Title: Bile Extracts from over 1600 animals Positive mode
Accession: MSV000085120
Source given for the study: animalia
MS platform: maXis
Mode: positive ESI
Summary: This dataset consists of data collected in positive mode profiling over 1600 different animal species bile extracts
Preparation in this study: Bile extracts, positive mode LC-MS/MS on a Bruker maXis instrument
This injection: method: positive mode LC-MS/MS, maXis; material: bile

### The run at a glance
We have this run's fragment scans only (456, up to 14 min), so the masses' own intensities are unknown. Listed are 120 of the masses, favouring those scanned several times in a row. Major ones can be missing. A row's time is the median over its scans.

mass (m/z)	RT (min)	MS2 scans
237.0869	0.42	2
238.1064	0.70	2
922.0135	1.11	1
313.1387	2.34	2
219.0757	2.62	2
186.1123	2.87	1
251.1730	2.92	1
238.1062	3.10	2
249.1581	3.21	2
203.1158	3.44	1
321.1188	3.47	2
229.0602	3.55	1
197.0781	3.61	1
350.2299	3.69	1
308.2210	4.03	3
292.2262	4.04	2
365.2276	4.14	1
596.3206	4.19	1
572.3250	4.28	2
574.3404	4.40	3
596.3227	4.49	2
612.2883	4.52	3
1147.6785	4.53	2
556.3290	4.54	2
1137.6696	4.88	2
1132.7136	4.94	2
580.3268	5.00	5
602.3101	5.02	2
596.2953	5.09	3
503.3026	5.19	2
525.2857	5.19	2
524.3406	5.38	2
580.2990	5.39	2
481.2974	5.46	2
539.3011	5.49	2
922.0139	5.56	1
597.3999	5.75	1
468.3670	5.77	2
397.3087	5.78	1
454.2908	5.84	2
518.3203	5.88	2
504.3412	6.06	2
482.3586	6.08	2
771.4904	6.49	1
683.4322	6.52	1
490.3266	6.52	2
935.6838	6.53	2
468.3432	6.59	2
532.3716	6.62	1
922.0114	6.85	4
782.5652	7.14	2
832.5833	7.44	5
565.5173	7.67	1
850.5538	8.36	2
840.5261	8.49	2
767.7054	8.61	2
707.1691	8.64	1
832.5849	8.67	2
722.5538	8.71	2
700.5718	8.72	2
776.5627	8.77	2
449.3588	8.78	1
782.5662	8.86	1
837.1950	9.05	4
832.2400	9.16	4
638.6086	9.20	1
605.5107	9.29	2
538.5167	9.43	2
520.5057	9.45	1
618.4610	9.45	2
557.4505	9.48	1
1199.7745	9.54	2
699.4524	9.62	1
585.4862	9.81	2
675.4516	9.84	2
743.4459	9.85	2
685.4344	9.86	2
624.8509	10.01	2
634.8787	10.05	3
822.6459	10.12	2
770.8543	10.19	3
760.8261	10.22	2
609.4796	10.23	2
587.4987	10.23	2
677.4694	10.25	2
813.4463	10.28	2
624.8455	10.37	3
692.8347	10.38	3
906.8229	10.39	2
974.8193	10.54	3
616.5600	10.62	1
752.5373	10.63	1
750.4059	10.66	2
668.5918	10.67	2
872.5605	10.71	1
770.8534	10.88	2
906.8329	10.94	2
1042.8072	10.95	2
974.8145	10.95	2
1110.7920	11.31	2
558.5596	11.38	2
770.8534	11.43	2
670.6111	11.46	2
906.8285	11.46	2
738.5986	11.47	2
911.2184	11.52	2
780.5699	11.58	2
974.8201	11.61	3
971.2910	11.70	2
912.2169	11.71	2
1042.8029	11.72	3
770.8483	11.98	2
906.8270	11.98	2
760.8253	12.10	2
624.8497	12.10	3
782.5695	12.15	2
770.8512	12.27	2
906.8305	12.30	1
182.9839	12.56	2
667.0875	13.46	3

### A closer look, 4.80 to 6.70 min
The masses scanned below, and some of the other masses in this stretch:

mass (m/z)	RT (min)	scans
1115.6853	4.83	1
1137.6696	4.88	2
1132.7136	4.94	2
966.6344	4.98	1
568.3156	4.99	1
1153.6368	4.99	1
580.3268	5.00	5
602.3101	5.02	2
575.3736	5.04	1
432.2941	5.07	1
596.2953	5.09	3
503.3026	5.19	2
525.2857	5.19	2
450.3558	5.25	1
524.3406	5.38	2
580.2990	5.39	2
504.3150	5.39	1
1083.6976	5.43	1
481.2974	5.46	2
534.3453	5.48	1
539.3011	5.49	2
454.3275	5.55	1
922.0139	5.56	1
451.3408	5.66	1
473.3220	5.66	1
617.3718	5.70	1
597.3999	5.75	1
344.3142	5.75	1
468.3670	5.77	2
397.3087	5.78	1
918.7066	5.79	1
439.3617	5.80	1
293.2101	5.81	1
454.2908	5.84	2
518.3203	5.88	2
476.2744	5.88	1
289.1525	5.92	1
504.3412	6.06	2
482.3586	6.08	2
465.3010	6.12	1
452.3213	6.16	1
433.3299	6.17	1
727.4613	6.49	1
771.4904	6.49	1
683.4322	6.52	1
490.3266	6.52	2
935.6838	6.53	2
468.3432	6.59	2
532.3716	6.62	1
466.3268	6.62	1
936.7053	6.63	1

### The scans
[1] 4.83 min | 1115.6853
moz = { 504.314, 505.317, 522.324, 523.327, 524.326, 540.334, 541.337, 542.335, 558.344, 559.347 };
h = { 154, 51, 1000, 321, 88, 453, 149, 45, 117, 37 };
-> Composition C58H103N2O14S2+; not identified further. Some main peaks are unassigned, so the spectrum may be mixed.

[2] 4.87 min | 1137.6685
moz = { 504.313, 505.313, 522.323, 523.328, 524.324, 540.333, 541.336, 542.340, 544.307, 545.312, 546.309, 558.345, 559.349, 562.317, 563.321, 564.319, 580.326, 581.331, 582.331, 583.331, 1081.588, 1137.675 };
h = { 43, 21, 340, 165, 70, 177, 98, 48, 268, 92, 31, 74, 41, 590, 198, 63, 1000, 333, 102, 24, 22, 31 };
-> Best ion formula, uncertain: C58H102N2NaO14S2+. Some main peaks are unassigned, so the spectrum may be mixed.

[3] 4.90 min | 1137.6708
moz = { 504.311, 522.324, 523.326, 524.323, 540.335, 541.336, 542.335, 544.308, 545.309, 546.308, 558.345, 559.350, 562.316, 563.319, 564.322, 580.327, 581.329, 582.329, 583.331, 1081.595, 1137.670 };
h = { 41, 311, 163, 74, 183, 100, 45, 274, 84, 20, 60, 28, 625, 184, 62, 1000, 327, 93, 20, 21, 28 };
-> Best ion formula, uncertain: C58H102N2NaO14S2+. Some main peaks are unassigned, so the spectrum may be mixed.

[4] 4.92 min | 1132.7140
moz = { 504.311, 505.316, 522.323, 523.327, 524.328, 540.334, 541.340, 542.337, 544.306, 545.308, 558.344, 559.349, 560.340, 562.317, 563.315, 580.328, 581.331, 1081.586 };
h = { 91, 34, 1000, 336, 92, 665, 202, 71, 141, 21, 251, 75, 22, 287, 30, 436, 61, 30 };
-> Composition C58H106N3O14S2+; not identified further. Another ion of the same compound would help confirm this. Some main peaks are unassigned, so the spectrum may be mixed.

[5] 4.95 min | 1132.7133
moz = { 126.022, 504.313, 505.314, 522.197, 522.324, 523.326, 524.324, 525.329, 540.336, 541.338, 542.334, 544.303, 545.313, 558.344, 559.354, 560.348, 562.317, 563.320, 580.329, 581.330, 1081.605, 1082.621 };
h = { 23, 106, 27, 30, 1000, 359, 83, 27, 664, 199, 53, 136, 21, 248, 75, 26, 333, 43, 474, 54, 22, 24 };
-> Composition C58H106N3O14S2+; not identified further. Another ion of the same compound would help confirm this. Some main peaks are unassigned, so the spectrum may be mixed.

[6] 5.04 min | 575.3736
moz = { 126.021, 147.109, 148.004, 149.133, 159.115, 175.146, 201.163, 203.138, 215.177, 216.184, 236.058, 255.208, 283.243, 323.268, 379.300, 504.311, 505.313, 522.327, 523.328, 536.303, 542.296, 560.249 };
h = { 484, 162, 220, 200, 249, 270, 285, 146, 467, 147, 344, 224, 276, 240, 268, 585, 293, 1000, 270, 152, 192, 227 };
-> Best ion formula, uncertain: C29H55N2O7S+. A better scan would help confirm this. (p = 0.71).
Candidates for C29H51NO7S [M+NH4]+, with the chance of each:
- 25% CC(CCCC(C)C1CCC2C3C(O)CC4CC(O)CCC4(C)C3CC(O)C12C)C(=O)NCCS(=O)(=O)O
- 4% CC(CCC(=O)N(CCS(=O)(=O)O)C(C)C)C1CCC2C3C(O)CC4CC(O)CCC4(C)C3CC(O)C12C
- 4% CC(CCCC(C)C1CCC2C3C(O)CC4CC(O)CC(O)C4(C)C3CCC12C)C(=O)NCCS(=O)(=O)O
- 67% not listed
Assigned peaks:
- 126.021 C2H8NO3S+
- 159.115 C12H15+
- 175.146 C13H19+
- 201.163 C15H21+
- 203.138 C9H19N2O3+
- 215.177 C16H23+
- 236.058 C8H14NO5S+
- 255.208 C19H27+
- 323.268 C19H35N2O2+
- 504.311 C29H46NO4S+
- 522.327 C29H48NO5S+ (loss of 2 H2O + NH3)

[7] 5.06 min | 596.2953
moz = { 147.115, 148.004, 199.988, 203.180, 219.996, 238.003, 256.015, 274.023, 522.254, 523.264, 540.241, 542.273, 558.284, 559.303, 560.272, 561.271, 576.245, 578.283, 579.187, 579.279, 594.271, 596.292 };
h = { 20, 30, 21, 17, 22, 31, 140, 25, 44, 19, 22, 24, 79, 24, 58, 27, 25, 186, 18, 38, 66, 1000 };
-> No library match. No confident formula. Losses from the precursor: H2O to 578.283, 2 H2O to 560.272.

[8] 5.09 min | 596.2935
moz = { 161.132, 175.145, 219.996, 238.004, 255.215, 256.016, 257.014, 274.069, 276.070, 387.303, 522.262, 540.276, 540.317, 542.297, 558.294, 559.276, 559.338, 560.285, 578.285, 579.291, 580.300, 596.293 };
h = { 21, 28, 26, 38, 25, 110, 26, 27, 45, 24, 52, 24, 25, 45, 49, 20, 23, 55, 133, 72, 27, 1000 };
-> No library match. No confident formula. Losses from the precursor: H2O to 578.285. By mass alone: 161.132 C12H17+.

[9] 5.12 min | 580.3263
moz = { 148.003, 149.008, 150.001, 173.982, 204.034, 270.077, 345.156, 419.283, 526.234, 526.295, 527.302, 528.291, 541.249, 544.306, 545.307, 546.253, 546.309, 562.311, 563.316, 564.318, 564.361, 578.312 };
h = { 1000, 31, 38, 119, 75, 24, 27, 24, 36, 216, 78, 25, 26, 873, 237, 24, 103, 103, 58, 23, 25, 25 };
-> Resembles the [M+Na]+ spectrum of Taurodeoxycholic acid (CC(CCC(=O)NCCS(=O)(=O)O)C1CCC2C3CCC4CC(O)CCC4(C)C3CC(O)C12C, m/z 522.2860); the precursor differs by +C3H6O. (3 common, 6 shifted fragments) That gives C29H51NO7S ([M+Na]+). Treat the relationship as a lead only.
Assigned peaks:
- 562.311 C29H49NNaO6S+ (loss of H2O)

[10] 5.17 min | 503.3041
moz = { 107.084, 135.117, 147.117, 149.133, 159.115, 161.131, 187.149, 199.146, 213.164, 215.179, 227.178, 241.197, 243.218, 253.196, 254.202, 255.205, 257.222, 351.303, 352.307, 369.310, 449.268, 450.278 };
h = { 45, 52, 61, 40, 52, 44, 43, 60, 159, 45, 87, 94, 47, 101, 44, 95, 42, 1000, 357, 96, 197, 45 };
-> Ion C26H47O7S+, likely [M+H]+ of C26H46O7S; structure open. Some main peaks are unassigned, so the spectrum may be mixed.

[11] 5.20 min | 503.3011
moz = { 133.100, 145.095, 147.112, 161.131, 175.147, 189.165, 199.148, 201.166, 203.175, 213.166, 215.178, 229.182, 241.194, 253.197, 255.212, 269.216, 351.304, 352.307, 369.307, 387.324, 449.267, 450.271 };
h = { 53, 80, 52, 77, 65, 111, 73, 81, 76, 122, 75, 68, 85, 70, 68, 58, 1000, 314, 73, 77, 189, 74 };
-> Ion C26H47O7S+, likely [M+H]+ of C26H46O7S; structure open. (p = 0.88). Class: Steroids and steroid derivatives.
Candidates for C26H46O7S [M+H]+, with the chance of each:
- 10% CCC1C(O)C2C3CCC(C(C)CCCOS(=O)(=O)O)C3(C)CC(O)C2C2(C)CCC(O)CC12
- 7% CCC(CCC(C)C1CCC2C3C(O)CC4CC(O)CCC4(C)C3CC(O)C12C)OS(=O)(=O)O (in silico)
- 3% CC(CCCCCOS(=O)(=O)O)C1CCC2C3C(O)CC4CC(O)CCC4(C)C3CC(O)C12C (in silico)
- 80% not listed
Assigned peaks:
- 133.100 C10H13+
- 161.131 C12H17+
- 175.147 C13H19+
- 189.165 C11H25S+
- 199.148 C15H19+
- 201.166 C12H25S+
- 213.166 C13H25S+
- 215.178 C16H23+
- 241.194 C18H25+
- 253.197 C16H29S+
- 351.304 C23H43S+
- 387.324 C23H47O2S+
- 449.267 C26H41O4S+ (loss of 3 H2O)

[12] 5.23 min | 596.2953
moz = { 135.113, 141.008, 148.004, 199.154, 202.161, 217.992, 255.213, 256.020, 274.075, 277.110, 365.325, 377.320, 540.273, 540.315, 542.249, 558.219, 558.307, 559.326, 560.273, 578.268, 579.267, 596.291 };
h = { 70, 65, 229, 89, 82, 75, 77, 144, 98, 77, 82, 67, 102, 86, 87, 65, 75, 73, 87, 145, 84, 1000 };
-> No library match. No confident formula. Losses from the precursor: NH3 to 579.267, 2 H2O to 560.273.

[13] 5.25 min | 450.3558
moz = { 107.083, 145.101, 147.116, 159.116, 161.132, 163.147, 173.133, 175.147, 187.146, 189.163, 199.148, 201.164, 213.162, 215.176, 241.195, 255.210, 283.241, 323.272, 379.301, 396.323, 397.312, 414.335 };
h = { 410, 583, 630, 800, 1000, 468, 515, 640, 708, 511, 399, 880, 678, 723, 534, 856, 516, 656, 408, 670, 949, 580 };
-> Best ion formula, uncertain: C27H48NO4+. (p = 0.83). Class: Steroids and steroid derivatives. A better scan would help confirm this.
Assigned peaks:
- 145.101 C11H13+
- 147.116 C11H15+
- 159.116 C12H15+
- 161.132 C12H17+
- 163.147 C12H19+
- 173.133 C13H17+
- 175.147 C13H19+
- 187.146 C14H19+
- 189.163 C14H21+
- 199.148 C15H19+
- 201.164 C15H21+
- 213.162 C16H21+
- 241.195 C18H25+
- 323.272 C24H35+
- 379.301 C27H39O+
- 396.323 C27H42NO+ (loss of 3 H2O)
- 414.335 C27H44NO2+ (loss of 2 H2O)

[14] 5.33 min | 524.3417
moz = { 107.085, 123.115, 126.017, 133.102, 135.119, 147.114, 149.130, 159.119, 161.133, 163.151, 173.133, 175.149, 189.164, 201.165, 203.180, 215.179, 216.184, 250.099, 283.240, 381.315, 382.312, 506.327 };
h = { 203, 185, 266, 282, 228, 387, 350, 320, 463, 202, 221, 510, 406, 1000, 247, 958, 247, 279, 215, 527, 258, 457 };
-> [M+H-H2O]+ of C29H51NO6S; a weak lead is 3alpha,7alpha-dihydroxy-5beta-cholestan-26-oyl taurine, CC(CCCC(C)C1CCC2C3C(O)CC4CC(O)CCC4(C)C3CCC12C)C(=O)NCCS(=O)(=O)O or something close to it. (p = 0.51). Class: Steroids and steroid derivatives.
Candidates for C29H51NO6S [M+H-H2O]+, with the chance of each:
- 41% 3alpha,7alpha-dihydroxy-5beta-cholestan-26-oyl taurine, CC(CCCC(C)C1CCC2C3C(O)CC4CC(O)CCC4(C)C3CCC12C)C(=O)NCCS(=O)(=O)O
- 59% not listed
Assigned peaks:
- 107.085 C8H11+
- 123.115 C9H15+
- 126.017 C5H4NO3+
- 133.102 C10H13+
- 159.119 C9H19S+
- 161.133 C12H17+
- 173.133 C13H17+
- 175.149 C10H23S+
- 189.164 C14H21+
- 201.165 C12H25S+
- 215.179 C16H23+
- 283.240 C21H31+
- 382.312 C23H44NOS+
- 506.327 C29H48NO4S+ (loss of H2O)

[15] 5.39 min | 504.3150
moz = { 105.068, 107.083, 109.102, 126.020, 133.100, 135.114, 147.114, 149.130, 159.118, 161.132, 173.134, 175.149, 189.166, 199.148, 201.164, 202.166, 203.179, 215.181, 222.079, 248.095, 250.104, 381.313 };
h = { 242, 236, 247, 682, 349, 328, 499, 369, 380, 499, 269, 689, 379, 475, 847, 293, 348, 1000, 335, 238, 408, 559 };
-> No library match. No confident formula. By mass alone: 161.132 C12H17+, 109.102 C8H13+.

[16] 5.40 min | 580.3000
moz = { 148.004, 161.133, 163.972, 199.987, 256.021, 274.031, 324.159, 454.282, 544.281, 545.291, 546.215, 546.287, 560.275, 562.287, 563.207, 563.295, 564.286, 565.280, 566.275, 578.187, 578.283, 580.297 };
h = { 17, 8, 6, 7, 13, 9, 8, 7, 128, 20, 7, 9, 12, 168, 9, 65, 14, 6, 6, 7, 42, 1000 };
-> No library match. No confident formula. Losses from the precursor: H2O to 562.287, 2 H2O to 544.281.

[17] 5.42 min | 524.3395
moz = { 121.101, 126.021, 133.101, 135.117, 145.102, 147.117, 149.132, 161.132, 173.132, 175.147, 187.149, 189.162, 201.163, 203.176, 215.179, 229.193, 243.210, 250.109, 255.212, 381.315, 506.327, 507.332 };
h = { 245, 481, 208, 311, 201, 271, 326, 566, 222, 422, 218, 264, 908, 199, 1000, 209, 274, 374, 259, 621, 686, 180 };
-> [M+H-H2O]+ of C29H51NO6S; a weak lead is 3alpha,7alpha-dihydroxy-5beta-cholestan-26-oyl taurine, CC(CCCC(C)C1CCC2C3C(O)CC4CC(O)CCC4(C)C3CCC12C)C(=O)NCCS(=O)(=O)O or something close to it. (p = 0.51). Class: Steroids and steroid derivatives.
Candidates for C29H51NO6S [M+H-H2O]+, with the chance of each:
- 41% 3alpha,7alpha-dihydroxy-5beta-cholestan-26-oyl taurine, CC(CCCC(C)C1CCC2C3C(O)CC4CC(O)CCC4(C)C3CCC12C)C(=O)NCCS(=O)(=O)O
- 59% not listed
Assigned peaks:
- 121.101 C9H13+
- 126.021 C2H8NO3S+
- 133.101 C10H13+
- 135.117 C10H15+
- 147.117 C11H15+
- 149.132 C11H17+
- 161.132 C12H17+
- 173.132 C13H17+
- 175.147 C13H19+
- 187.149 C14H19+
- 189.162 C14H21+
- 201.163 C15H21+
- 215.179 C16H23+
- 229.193 C17H25+
- 243.210 C18H27+
- 250.109 C10H20NO4S+
- 506.327 C29H48NO4S+ (loss of H2O)

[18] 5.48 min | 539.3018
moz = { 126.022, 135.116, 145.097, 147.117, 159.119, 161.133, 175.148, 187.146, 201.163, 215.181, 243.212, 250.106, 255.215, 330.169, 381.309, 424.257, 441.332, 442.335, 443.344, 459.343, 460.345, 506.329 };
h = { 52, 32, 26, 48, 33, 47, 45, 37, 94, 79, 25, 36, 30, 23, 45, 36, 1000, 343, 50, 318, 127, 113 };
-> Ion C27H48NaO7S+, likely [M+Na]+ of C27H48O7S; structure open. (p = 0.89). Class: Steroids and steroid derivatives.
Assigned peaks:
- 147.117 C11H15+
- 161.133 C12H17+
- 175.148 C13H19+
- 201.163 C15H21+
- 215.181 C13H27S+
- 381.309 C25H42NaO+
- 441.332 C27H46NaO3+ (loss of H2O4S)
- 443.344 C27H48NaO3+ (loss of O4S)
- 459.343 C27H48NaO4+ (loss of SO3)

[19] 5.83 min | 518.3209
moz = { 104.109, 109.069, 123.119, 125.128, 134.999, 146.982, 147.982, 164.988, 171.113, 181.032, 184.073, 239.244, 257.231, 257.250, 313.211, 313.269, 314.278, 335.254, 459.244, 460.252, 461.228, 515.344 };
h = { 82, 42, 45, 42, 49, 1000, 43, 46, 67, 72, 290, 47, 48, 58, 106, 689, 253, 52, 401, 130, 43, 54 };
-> Tentatively the lipid LPC 16:0 (C24H50NO7P, [M+Na]+). (p = 0.58).
Assigned peaks:
- 146.982 C2H5NaO4P+
- 313.211 C14H34O5P+
- 459.244 C21H41NaO7P+ (loss of C3H9N)

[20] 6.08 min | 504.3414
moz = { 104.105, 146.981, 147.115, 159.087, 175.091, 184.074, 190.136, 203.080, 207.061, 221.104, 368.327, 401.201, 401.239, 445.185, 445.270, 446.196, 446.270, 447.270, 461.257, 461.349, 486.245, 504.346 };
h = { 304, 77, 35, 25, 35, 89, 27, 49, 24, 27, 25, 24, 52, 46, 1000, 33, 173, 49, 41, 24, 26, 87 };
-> Tentatively the lipid LPC O-16:0 (C24H52NO6P, [M+Na]+). A better scan would help confirm this. (p = 0.55).
Assigned peaks:
- 146.981 C2H5NaO4P+
- 203.080 C7H17NaO3P+
- 401.239 C19H39NaO5P+
- 445.270 C21H43NaO6P+ (loss of C3H9N)

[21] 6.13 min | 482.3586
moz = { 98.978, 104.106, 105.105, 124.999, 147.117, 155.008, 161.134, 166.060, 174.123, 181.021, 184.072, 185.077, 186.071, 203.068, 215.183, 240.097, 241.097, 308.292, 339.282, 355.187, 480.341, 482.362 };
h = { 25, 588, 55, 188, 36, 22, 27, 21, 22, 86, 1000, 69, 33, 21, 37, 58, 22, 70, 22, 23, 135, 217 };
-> Comes out with scan 20, and the two masses fit one molecule, C24H52NO6P, as [M+Na]+ there and [M+H]+ here. Tentative: LPC O-16:0 (C24H52NO6P, [M+H]+). Class: ether lysophosphatidylcholine.
Assigned peaks:
- 104.106 C5H14NO+
- 124.999 C2H6O4P+
- 184.072 C5H15NO4P+
- 240.097 C8H19NO5P+
- 482.362 precursor

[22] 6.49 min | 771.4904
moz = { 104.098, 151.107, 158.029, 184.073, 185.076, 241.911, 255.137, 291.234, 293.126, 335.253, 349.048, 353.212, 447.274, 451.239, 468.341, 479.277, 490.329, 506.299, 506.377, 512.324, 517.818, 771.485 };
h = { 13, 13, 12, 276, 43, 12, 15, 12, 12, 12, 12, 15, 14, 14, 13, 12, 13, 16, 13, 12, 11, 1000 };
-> Tentatively the lipid PS 34:5 (C40H68NO10P, [M+NH4]+). (p = 0.52).
Assigned peaks:
- 151.107 C5H15N2O3+
- 158.029 C2H8NO7+
- 184.073 C5H15NO4P+
- 255.137 C17H19O2+
- 335.253 C16H35N2O5+
- 490.329 C25H49NO6P+
- 506.299 C28H45NO5P+
- 771.485 precursor

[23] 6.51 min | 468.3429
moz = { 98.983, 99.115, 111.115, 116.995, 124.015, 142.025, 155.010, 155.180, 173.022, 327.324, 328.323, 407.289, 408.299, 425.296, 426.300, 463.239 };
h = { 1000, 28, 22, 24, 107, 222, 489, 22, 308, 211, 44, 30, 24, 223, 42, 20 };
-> Tentatively the lipid LPE O-18:0 (C23H50NO6P, [M+H]+). (p = 0.51).
Assigned peaks:
- 98.983 H4O4P+
- 124.015 C2H7NO3P+
- 142.025 C2H9NO4P+
- 155.010 C3H8O5P+
- 327.324 C21H43O2+

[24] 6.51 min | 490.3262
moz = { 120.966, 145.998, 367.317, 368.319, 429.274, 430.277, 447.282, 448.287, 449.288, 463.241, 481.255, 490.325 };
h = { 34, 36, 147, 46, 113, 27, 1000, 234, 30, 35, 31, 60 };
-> Elutes with scan 23, and together they fit one molecule, C23H50NO6P, as [M+H]+ there and [M+Na]+ here. Likely the lipid LPE O-18:0 (C23H50NO6P, [M+Na]+). (p = 0.81).
Assigned peaks:
- 367.317 C21H44NaO3+
- 429.274 C21H43NaO5P+ (loss of C2H7NO)
- 447.282 C21H45NaO6P+ (loss of C2H5N)
- 490.325 precursor

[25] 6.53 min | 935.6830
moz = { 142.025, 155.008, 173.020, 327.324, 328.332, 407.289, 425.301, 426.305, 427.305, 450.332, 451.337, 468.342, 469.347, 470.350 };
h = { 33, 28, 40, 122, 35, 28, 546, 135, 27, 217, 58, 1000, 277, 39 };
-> Appears at about the same time as scan 24, and together they fit one molecule, C23H50NO6P, as [M+Na]+ there and [2M+H]+ here. That would make the ion C46H101N2O12P2+.
Assigned peaks:
- 327.324 C21H43O2+

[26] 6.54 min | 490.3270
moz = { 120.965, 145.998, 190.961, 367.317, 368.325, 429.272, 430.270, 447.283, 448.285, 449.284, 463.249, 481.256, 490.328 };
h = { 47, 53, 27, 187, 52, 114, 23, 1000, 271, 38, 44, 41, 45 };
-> Appears at about the same time as scan 23, and together they fit one molecule, C23H50NO6P, as [M+H]+ there and [M+Na]+ here. Likely the lipid LPE O-18:0 (C23H50NO6P, [M+Na]+). (p = 0.81).
Assigned peaks:
- 145.998 C2H6NNaO3P+
- 367.317 C21H44NaO3+
- 429.272 C21H43NaO5P+ (loss of C2H7NO)
- 447.283 C21H45NaO6P+ (loss of C2H5N)
- 490.328 precursor

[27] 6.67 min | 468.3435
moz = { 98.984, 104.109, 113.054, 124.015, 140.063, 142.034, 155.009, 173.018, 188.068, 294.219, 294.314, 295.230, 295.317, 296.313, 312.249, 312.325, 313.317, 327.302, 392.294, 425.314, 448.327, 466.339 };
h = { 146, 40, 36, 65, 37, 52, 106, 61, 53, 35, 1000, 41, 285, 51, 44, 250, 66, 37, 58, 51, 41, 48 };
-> Comes out with scan 24, and the two masses fit one molecule, C23H50NO6P, as [M+Na]+ there and [M+H]+ here. Likely the lipid LPE O-18:0 (C23H50NO6P, [M+H]+). (p = 0.83).
Assigned peaks:
- 98.984 H4O4P+
- 124.015 C2H7NO3P+
- 155.009 C3H8O5P+
- 294.314 C20H40N+
- 312.325 C20H42NO+
- 392.294 C20H43NO4P+ (loss of C3H8O2)

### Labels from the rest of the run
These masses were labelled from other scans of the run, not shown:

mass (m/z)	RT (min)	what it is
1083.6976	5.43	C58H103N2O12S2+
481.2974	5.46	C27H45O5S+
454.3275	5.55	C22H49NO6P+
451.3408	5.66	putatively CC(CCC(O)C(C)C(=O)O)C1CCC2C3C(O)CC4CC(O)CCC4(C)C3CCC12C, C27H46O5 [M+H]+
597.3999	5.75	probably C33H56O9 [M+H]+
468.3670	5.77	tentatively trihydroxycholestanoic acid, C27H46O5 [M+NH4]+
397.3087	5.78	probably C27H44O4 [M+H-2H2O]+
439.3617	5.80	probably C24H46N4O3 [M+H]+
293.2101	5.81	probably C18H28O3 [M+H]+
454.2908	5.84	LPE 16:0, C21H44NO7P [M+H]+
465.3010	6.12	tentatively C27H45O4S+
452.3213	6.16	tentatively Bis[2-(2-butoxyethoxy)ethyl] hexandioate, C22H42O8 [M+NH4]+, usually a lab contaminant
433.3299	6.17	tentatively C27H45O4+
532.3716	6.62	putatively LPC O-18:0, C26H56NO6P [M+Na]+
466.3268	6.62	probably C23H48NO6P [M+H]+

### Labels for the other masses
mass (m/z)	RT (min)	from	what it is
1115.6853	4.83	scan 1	probably C58H103N2O14S2+ (the spectrum may be mixed)
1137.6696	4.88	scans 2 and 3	tentatively C58H102N2NaO14S2+ (the spectrum may be mixed)
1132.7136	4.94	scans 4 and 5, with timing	probably [2M+NH4]+ of the molecule that gives 580.3268 (C29H51NO7S)
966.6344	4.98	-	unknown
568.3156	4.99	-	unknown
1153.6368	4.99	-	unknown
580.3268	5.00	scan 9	probably C29H51NO7S [M+Na]+
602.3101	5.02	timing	probably [M+2Na-H]+ of the molecule that gives 580.3268 (C29H51NO7S)
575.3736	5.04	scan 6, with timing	probably [M+NH4]+ of the molecule that gives 580.3268 (C29H51NO7S)
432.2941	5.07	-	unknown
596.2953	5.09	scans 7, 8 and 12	unknown
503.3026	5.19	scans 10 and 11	probably C26H46O7S [M+H]+ (the spectrum may be mixed)
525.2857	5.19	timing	probably [M+Na]+ of the molecule that gives 503.3026 (C26H46O7S)
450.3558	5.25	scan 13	tentatively C27H48NO4+
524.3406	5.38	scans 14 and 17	tentatively 3alpha,7alpha-dihydroxy-5beta-cholestan-26-oyl taurine or an isomer, C29H51NO6S [M+H-H2O]+
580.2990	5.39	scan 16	unknown
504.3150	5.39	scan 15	unknown
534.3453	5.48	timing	probably [M+NH4]+ of the molecule that gives 539.3011 (C27H48O7S)
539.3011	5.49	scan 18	probably C27H48O7S [M+Na]+
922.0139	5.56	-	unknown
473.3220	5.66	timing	probably [M+Na]+ of the molecule that gives 451.3408 (C27H46O5)
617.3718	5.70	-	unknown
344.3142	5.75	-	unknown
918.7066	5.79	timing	probably [2M+NH4]+ of the molecule that gives 468.3670 (tentatively trihydroxycholestanoic acid)
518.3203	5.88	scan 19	tentatively LPC 16:0, C24H50NO7P [M+Na]+
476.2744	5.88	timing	probably [M+Na]+ of the molecule that gives 454.2908 (LPE 16:0)
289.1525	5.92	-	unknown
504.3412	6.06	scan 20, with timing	probably [M+Na]+ of the molecule that gives 482.3586 (tentatively LPC O-16:0 or an isomer)
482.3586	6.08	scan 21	tentatively LPC O-16:0 or an isomer, C24H52NO6P [M+H]+
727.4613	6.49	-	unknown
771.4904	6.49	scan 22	tentatively PS 34:5, C40H68NO10P [M+NH4]+
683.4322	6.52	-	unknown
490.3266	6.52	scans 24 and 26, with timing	probably [M+Na]+ of the molecule that gives 468.3432 (likely LPE O-18:0)
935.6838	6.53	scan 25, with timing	probably [2M+H]+ of the molecule that gives 468.3432 (likely LPE O-18:0)
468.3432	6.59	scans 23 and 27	likely LPE O-18:0, C23H50NO6P [M+H]+
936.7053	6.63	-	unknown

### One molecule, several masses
- At 5.00 min, 4 masses probably come from one molecule, C29H51NO7S: 580.3268 [M+Na]+, 575.3736 [M+NH4]+, 602.3101 [M+2Na-H]+ and 1132.7136 [2M+NH4]+.
- At 5.19 min, 2 masses probably come from one molecule, C26H46O7S: 503.3026 [M+H]+ and 525.2857 [M+Na]+.
- At 5.49 min, 2 masses probably come from one molecule, C27H48O7S: 539.3011 [M+Na]+ and 534.3453 [M+NH4]+.
- At 5.66 min, 2 masses probably come from one molecule, putatively CC(CCC(O)C(C)C(=O)O)C1CCC2C3C(O)CC4CC(O)CCC4(C)C3CCC12C (C27H46O5): 451.3408 [M+H]+ and 473.3220 [M+Na]+.
- At 5.77 min, 2 masses probably come from one molecule, tentatively trihydroxycholestanoic acid (C27H46O5): 468.3670 [M+NH4]+ and 918.7066 [2M+NH4]+.
- At 5.84 min, 2 masses probably come from one molecule, LPE 16:0 (C21H44NO7P): 454.2908 [M+H]+ and 476.2744 [M+Na]+.
- At 6.08 min, 2 masses probably come from one molecule, tentatively LPC O-16:0 or an isomer (C24H52NO6P): 482.3586 [M+H]+ and 504.3412 [M+Na]+.
- At 6.59 min, 3 masses probably come from one molecule, likely LPE O-18:0 (C23H50NO6P): 468.3432 [M+H]+, 490.3266 [M+Na]+ and 935.6838 [2M+H]+.